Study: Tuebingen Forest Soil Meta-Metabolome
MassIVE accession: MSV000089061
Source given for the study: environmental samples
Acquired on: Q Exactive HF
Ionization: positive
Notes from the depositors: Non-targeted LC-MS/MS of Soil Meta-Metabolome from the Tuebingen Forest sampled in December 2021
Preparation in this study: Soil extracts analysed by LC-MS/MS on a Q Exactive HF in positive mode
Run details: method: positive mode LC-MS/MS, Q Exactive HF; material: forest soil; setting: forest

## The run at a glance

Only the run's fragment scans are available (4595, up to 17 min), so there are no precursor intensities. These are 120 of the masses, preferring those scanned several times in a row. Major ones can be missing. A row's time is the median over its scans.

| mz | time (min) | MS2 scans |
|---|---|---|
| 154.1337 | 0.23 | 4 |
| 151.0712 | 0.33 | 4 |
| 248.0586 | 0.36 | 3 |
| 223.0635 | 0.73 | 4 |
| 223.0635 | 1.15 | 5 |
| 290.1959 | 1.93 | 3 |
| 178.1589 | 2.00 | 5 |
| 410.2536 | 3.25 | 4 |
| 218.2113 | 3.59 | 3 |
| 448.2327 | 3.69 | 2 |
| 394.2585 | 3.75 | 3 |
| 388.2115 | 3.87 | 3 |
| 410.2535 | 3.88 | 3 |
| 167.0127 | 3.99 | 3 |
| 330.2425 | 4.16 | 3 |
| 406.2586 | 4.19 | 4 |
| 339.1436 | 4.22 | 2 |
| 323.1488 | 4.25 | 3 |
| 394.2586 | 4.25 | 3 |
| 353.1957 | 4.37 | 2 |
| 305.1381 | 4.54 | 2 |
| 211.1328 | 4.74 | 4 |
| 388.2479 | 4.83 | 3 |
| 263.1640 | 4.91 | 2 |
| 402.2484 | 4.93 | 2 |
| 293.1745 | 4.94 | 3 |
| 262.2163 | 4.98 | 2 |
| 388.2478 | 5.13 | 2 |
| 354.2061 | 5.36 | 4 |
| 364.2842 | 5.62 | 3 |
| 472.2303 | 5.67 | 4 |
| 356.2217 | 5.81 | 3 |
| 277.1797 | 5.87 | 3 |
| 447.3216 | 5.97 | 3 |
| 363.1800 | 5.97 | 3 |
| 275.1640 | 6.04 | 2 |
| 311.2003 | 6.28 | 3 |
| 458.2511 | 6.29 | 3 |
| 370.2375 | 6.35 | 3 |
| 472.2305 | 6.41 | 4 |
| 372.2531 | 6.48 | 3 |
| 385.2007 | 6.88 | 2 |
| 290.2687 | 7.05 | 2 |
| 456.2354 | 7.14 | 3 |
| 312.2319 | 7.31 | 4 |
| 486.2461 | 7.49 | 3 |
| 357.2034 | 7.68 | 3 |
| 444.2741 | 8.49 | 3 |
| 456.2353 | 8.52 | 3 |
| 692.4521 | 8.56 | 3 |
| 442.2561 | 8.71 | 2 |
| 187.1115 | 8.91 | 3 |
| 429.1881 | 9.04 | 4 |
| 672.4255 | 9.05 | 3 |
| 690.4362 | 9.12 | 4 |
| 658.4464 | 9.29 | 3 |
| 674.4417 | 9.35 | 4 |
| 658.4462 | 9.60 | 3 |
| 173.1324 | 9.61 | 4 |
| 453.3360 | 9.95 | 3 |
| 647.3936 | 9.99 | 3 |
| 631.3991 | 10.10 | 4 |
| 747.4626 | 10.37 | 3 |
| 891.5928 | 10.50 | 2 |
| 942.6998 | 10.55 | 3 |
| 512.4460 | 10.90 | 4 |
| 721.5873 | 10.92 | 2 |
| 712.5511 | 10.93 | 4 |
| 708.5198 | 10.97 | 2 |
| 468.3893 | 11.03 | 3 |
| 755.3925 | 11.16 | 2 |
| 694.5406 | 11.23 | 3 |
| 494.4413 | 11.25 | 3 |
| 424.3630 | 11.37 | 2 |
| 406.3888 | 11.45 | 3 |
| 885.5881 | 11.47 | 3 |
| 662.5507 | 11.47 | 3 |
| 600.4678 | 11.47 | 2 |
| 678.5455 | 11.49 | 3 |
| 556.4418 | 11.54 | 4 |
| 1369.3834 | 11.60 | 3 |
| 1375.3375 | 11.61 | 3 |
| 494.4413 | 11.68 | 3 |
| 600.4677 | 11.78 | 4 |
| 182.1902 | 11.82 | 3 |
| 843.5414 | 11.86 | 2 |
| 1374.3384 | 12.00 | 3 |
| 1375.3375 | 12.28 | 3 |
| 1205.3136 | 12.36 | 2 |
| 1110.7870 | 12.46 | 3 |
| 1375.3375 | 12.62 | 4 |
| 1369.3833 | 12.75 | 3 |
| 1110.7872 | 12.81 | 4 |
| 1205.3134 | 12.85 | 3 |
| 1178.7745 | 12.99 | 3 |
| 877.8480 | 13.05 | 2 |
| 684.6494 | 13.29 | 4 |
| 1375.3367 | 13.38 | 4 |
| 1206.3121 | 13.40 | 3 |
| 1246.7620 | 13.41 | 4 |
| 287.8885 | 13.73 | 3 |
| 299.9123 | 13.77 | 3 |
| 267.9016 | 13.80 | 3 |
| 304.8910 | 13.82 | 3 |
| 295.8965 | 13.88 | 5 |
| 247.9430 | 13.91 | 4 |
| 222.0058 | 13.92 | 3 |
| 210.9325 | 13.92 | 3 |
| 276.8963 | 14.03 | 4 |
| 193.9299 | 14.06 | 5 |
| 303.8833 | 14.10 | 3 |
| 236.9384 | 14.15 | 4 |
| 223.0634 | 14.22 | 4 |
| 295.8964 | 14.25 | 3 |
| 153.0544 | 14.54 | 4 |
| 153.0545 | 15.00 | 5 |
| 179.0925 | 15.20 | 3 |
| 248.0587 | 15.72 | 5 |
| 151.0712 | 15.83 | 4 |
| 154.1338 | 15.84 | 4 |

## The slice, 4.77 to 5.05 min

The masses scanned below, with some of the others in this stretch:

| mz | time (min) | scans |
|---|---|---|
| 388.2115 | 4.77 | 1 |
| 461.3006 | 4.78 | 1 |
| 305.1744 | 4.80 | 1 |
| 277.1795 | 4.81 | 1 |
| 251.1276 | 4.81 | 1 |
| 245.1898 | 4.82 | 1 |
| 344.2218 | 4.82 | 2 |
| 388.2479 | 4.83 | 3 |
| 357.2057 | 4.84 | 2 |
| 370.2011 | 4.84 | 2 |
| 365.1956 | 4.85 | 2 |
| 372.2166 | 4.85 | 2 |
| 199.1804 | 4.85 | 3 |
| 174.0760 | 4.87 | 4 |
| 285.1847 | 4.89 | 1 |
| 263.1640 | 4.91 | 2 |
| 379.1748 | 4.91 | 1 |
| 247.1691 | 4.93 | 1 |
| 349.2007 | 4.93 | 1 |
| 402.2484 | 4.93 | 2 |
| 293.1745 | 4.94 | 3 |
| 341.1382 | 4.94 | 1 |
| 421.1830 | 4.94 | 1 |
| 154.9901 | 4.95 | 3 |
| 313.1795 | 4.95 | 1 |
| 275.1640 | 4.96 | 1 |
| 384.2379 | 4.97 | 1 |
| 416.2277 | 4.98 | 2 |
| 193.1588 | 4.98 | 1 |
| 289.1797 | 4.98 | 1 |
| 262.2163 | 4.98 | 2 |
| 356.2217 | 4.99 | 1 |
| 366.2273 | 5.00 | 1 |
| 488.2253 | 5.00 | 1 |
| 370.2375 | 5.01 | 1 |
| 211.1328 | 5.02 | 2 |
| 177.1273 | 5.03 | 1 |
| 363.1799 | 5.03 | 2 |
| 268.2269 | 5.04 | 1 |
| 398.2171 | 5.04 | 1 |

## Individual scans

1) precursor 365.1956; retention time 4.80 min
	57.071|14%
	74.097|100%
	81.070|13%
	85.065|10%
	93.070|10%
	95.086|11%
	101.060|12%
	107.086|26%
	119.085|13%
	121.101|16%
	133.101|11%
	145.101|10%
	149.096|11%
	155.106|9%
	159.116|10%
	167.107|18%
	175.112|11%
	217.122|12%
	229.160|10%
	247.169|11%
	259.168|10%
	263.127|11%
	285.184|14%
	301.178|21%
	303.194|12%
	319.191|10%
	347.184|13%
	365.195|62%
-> Assigned ions: 167.107 C10H15O2+, 107.086 C8H11+. Likely formula C20H28O6 ([M+H]+, ion C20H29O6+). Estimated probability 0.74.

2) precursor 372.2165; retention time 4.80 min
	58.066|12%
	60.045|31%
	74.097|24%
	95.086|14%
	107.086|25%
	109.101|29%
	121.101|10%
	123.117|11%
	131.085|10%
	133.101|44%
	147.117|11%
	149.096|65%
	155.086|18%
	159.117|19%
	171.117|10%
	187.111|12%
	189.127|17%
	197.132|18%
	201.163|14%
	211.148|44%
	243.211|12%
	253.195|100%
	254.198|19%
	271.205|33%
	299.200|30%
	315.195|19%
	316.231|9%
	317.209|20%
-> Assigned product ions: 299.200 C20H27O2+, 271.205 C19H27O+, 253.195 C19H25+, 211.148 C16H19+, 149.096 C10H13O+, 60.045 C2H6NO+. Best ion formula, uncertain: C22H30NO4+. Estimated probability 0.65.

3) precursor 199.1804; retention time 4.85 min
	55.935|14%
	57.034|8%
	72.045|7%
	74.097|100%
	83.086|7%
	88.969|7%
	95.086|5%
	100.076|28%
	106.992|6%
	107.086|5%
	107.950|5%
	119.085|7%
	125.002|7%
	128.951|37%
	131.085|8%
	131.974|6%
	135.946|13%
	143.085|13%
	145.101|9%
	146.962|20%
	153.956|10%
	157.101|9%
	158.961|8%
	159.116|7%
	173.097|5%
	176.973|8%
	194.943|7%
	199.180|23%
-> Likely formula C11H22N2O ([M+H]+, ion C11H23N2O+). A better scan would help confirm this. Estimated probability 0.91.
Chance of each structure for C11H22N2O [M+H]+: 3-cyclohexyl-1,1-diethylurea, CCN(CC)C(=O)NC1CCCCC1 0.28 | none of these 0.72

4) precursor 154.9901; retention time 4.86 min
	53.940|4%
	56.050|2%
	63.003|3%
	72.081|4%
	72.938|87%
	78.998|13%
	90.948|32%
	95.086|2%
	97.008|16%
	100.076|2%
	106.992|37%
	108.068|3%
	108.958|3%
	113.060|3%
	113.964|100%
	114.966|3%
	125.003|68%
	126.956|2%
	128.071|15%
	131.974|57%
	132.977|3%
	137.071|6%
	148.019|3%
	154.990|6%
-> Likely iron adduct ion: FeC4H7N2O+. Estimated probability 0.90.

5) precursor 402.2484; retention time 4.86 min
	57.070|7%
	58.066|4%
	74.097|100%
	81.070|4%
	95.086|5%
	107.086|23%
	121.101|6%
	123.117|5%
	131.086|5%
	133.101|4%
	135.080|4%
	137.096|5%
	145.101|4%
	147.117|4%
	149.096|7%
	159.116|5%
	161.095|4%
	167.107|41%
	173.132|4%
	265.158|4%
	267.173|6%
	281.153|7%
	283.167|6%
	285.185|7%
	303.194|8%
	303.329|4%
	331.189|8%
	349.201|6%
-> Assigned product ions: 349.201 C20H29O5+, 285.185 C19H25O2+, 167.107 C10H15O2+, 149.096 C10H13O+, 107.086 C8H11+, 57.070 C4H9+. Best ion formula, uncertain: C20H36NO7+. Estimated probability 0.82.

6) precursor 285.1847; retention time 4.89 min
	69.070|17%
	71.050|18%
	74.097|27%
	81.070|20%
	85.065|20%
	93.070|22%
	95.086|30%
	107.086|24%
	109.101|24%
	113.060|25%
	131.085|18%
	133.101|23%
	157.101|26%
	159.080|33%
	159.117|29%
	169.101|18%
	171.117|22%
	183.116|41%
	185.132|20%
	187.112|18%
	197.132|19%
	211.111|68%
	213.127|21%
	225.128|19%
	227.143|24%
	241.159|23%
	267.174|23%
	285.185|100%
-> Fragment formulas: 211.111 C15H15O+, 183.116 C14H15+, 159.080 C11H11O+, 157.101 C12H13+, 113.060 C6H9O2+, 95.086 C7H11+. Ion formula C19H25O2+; adduct and structure open. Estimated probability 1.00.

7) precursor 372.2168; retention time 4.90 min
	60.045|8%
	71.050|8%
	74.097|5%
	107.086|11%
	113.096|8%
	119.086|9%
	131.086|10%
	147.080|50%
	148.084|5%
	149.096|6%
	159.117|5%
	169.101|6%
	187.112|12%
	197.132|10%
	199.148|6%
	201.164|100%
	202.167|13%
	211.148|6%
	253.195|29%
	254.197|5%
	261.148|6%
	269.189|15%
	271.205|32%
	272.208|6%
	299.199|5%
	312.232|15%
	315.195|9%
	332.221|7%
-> Peaks explained: 201.164 C15H21+, 147.080 C10H11O+. Best ion formula, uncertain: C22H30NO4+. Estimated probability 0.65.

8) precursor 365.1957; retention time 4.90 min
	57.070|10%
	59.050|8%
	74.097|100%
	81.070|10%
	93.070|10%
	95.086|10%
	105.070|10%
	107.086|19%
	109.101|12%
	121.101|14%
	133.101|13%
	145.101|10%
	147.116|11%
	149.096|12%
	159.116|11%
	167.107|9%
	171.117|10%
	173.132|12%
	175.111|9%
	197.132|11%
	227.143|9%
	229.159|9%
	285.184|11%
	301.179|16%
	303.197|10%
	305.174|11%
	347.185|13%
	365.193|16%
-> Peaks explained: 347.185 C20H27O5+, 107.086 C8H11+. Likely formula C20H28O6 ([M+H]+, ion C20H29O6+). Estimated probability 0.75.

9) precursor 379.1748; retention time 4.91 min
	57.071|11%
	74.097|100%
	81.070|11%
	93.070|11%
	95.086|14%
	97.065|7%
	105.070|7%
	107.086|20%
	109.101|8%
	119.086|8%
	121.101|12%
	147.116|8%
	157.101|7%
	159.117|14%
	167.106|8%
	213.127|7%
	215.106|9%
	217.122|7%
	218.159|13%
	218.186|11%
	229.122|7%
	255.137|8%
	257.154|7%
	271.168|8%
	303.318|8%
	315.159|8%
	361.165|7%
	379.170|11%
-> Fragment formulas: 107.086 C8H11+, 95.086 C7H11+, 81.070 C6H9+, 57.071 C4H9+. Likely formula C20H26O7 ([M+H]+, ion C20H27O7+).

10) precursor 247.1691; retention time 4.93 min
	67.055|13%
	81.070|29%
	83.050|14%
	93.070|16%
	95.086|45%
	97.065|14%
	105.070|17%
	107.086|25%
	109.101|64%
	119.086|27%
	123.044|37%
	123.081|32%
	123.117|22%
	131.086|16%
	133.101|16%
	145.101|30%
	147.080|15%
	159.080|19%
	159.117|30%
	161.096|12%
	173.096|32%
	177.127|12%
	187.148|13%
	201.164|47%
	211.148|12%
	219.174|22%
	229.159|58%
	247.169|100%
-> Assigned product ions: 229.159 C16H21O+, 109.101 C8H13+. Ion formula C16H23O2+; adduct and structure open. Estimated probability 1.00.

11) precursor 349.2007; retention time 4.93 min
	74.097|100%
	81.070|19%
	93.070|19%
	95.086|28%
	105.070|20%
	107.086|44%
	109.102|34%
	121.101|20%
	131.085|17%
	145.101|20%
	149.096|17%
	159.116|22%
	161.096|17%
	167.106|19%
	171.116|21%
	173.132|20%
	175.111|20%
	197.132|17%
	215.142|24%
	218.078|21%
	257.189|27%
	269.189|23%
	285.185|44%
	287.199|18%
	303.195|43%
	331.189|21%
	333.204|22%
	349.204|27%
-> Likely formula C20H28O5 ([M+H]+, ion C20H29O5+). Estimated probability 0.84.
Chance of each structure for C20H28O5 [M+H]+: Gibberellin A14, C=C1CC23CC1CCC2C1(C)CCC(O)C(C)(C(=O)O)C1C3C(=O)O 0.27 | Gibberellin A53, C=C1CC23CC1(O)CCC2C1(C)CCCC(C)(C(=O)O)C1C3C(=O)O 0.10 | none of these 0.63

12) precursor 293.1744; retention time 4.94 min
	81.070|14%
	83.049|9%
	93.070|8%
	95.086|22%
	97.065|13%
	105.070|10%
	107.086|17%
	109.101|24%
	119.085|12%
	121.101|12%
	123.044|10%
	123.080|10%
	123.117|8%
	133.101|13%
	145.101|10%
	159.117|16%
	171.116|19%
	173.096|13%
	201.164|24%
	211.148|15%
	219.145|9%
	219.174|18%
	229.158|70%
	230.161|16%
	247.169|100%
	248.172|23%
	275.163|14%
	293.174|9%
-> Fragments: 247.169 C16H23O2+, 229.158 C16H21O+, 201.164 C15H21+, 109.101 C8H13+. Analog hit: a known compound | CC(C(=O)O)=C1CCC2(C)CCC(O)C(C)C2C1=O | [M+H]+ | delta +26.0157 | +C2H2. (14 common, 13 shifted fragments) That gives C17H24O4 ([M+H]+). The link is tentative.

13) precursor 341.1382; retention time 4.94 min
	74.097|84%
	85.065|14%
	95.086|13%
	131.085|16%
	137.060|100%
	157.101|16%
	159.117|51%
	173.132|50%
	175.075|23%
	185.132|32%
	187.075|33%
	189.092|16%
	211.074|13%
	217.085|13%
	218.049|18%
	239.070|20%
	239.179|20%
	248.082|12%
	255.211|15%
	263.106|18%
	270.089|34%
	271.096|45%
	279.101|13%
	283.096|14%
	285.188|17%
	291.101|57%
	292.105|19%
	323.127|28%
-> Fragment formulas: 291.101 C19H15O3+, 137.060 C8H9O2+. Ion formula C20H21O5+; adduct and structure open. Estimated probability 1.00.
Chance of each structure for C20H22O6 [M+H-H2O]+: pinoresinol, COc1cc(C2OCC3C(c4ccc(O)c(OC)c4)OCC23)ccc1O 0.10 | COc1ccc(C2OCC3C(c4ccc(OC)c(O)c4)OCC23)cc1O 0.07 | COc1cc(C2c3cc(O)c(OC)cc3CC3C(O)OCC23)ccc1O 0.05 | none of these 0.78

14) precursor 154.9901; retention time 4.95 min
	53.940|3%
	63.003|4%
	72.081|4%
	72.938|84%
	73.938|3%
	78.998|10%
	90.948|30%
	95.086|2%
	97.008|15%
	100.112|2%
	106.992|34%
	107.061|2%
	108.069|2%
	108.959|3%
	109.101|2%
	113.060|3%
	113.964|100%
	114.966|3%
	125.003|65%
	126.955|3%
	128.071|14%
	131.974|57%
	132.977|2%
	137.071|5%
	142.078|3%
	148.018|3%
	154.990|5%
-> Likely iron adduct ion: FeC4H7N2O+. Estimated probability 0.90.

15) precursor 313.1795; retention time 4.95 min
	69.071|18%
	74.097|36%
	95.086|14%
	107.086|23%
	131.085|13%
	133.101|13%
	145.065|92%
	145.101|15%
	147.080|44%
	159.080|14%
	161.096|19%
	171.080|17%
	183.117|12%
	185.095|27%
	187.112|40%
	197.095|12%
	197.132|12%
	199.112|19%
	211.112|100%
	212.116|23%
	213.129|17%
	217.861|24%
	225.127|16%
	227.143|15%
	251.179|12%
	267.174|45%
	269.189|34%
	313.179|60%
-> Fragment formulas: 267.174 C19H23O+, 211.112 C15H15O+, 145.065 C10H9O+. Ion formula C20H25O3+; adduct and structure open. Estimated probability 1.00.

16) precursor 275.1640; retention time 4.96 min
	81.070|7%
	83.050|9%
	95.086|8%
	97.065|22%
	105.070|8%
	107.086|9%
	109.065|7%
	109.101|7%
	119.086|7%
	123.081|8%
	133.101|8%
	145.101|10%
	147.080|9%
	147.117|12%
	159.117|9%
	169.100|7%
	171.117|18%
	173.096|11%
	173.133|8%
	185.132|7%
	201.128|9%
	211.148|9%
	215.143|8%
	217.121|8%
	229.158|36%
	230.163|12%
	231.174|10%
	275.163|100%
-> Comes out with scan 12, and together they fit one molecule, C17H24O4, as [M+H]+ there and [M+H-H2O]+ here. Going by this scan only: Assigned product ions: 229.158 C16H21O+, 173.096 C12H13O+, 97.065 C6H9O+. [M+H]+ of C17H22O3; a weak lead is CC12CCCC3(OC1=O)C2CC=C1CC(=O)CCC13C or something close to it. Estimated probability 0.50.
Chance of each structure for C17H22O3 [M+H]+: CC12CCCC3(OC1=O)C2CC=C1CC(=O)CCC13C 0.10 | CC1(C(=O)O)CCCC2(C)C3=CC(=O)CCC3=CCC12 0.07 | CC12CCC(=O)C=C1CCC1C2=CCCC1(C)C(=O)O 0.06 | CC1C(=O)CCC2(C)C1=CCC1(C(=O)O)CCCC=C21 0.05 | none of these 0.72

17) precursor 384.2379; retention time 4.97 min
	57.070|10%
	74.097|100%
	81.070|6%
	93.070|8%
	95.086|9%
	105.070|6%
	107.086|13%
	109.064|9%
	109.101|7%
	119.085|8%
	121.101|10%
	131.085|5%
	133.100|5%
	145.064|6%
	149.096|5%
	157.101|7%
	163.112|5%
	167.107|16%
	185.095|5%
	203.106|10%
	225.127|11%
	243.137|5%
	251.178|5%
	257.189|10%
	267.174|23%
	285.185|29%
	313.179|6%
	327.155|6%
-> Assigned product ions: 285.185 C19H25O2+, 267.174 C19H23O+, 167.107 C10H15O2+, 109.064 C7H9O+, 107.086 C8H11+, 57.070 C4H9+. Ion formula C20H34NO6+; adduct and structure open. Estimated probability 0.98.

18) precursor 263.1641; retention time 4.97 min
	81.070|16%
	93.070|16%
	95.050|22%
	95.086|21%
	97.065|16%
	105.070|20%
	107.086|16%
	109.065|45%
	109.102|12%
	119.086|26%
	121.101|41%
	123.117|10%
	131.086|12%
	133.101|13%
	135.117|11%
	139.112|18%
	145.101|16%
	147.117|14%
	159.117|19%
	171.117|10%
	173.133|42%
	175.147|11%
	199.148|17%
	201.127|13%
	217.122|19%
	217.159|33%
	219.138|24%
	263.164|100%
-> Fragments: 217.159 C15H21O+, 119.086 C9H11+, 109.065 C7H9O+. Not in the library, but it fragments like 7-ethenyl-1,4a,7-trimethyl-6-oxo-2,3,4,8,8a,9,10,10a-octahydrophenanthrene-1-carboxylic acid (C=CC1(C)CC2CCC3C(C)(C(=O)O)CCCC3(C)C2=CC1=O) offset by -54.0470 = -C4H6. (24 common, 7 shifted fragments) Likely C16H22O3, observed as [M+H]+. The link is tentative.

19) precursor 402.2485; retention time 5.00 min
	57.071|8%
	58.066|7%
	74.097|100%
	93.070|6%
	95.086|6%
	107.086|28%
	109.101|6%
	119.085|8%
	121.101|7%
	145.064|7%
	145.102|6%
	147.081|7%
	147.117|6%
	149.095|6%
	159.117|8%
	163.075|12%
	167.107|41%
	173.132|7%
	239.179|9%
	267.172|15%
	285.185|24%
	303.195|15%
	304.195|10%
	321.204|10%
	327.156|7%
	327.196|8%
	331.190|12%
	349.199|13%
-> Best ion formula, uncertain: C20H36NO7+. Estimated probability 0.82.

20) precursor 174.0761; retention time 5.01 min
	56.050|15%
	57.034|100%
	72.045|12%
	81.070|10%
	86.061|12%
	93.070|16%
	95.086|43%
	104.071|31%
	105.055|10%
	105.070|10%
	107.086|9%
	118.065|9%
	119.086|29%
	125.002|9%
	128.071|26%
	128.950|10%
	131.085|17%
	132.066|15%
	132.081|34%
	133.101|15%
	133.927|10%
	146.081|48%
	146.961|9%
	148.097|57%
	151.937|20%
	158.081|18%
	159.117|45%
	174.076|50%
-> Assigned product ions: 146.081 C6H12NO3+, 57.034 C3H5O+. Ion formula C7H12NO4+; adduct and structure open.

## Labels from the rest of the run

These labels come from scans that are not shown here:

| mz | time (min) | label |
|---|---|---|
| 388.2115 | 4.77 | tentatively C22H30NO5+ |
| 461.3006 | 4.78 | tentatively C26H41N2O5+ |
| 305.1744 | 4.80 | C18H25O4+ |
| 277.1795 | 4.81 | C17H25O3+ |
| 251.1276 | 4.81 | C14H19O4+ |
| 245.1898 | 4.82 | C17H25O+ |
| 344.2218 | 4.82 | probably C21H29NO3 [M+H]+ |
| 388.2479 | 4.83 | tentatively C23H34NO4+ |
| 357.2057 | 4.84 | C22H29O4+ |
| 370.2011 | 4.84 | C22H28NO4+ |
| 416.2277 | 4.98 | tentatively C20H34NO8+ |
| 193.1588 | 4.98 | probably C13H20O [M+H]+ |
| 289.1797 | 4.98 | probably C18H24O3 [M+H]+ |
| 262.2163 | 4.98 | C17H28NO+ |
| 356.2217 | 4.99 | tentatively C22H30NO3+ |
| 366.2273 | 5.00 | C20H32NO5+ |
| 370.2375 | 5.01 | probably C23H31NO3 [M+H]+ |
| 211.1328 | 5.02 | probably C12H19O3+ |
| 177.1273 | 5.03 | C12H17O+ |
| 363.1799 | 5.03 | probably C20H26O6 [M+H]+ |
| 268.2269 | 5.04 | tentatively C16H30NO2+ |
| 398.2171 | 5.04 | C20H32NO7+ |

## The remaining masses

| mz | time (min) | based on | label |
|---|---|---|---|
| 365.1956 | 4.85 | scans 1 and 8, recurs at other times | probably C20H28O6 [M+H]+ (perhaps background, or a peak's tail) |
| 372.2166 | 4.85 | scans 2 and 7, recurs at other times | tentatively C22H30NO4+ (perhaps background, or a peak's tail) |
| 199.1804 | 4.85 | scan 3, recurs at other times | probably C11H22N2O [M+H]+ (perhaps background, or a peak's tail) |
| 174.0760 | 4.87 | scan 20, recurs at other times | probably C7H12NO4+ (perhaps background, or a peak's tail) |
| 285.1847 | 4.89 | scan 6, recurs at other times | C19H25O2+ (perhaps background, or a peak's tail) |
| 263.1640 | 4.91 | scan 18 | probably C16H22O3 [M+H]+ |
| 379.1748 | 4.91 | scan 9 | probably C20H26O7 [M+H]+ |
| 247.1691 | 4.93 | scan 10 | C16H23O2+ |
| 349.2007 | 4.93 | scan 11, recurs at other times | probably C20H28O5 [M+H]+ (perhaps background, or a peak's tail) |
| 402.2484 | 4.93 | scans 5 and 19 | tentatively C20H36NO7+ |
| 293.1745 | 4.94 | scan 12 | probably C17H24O4 [M+H]+ |
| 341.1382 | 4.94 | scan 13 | C20H21O5+ |
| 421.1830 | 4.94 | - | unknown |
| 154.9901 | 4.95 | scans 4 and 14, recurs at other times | probably an iron adduct ion (perhaps background, or a peak's tail) |
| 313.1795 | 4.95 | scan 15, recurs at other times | C20H25O3+ (perhaps background, or a peak's tail) |
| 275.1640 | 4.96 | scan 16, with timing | tentatively CC12CCCC3(OC1=O)C2CC=C1CC(=O)CCC13C or an isomer, C17H22O3 [M+H]+, though it may just be [M+H-H2O]+ of the molecule that gives 293.1745 (C17H24O4) |
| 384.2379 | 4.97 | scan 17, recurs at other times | C20H34NO6+ (perhaps background, or a peak's tail) |
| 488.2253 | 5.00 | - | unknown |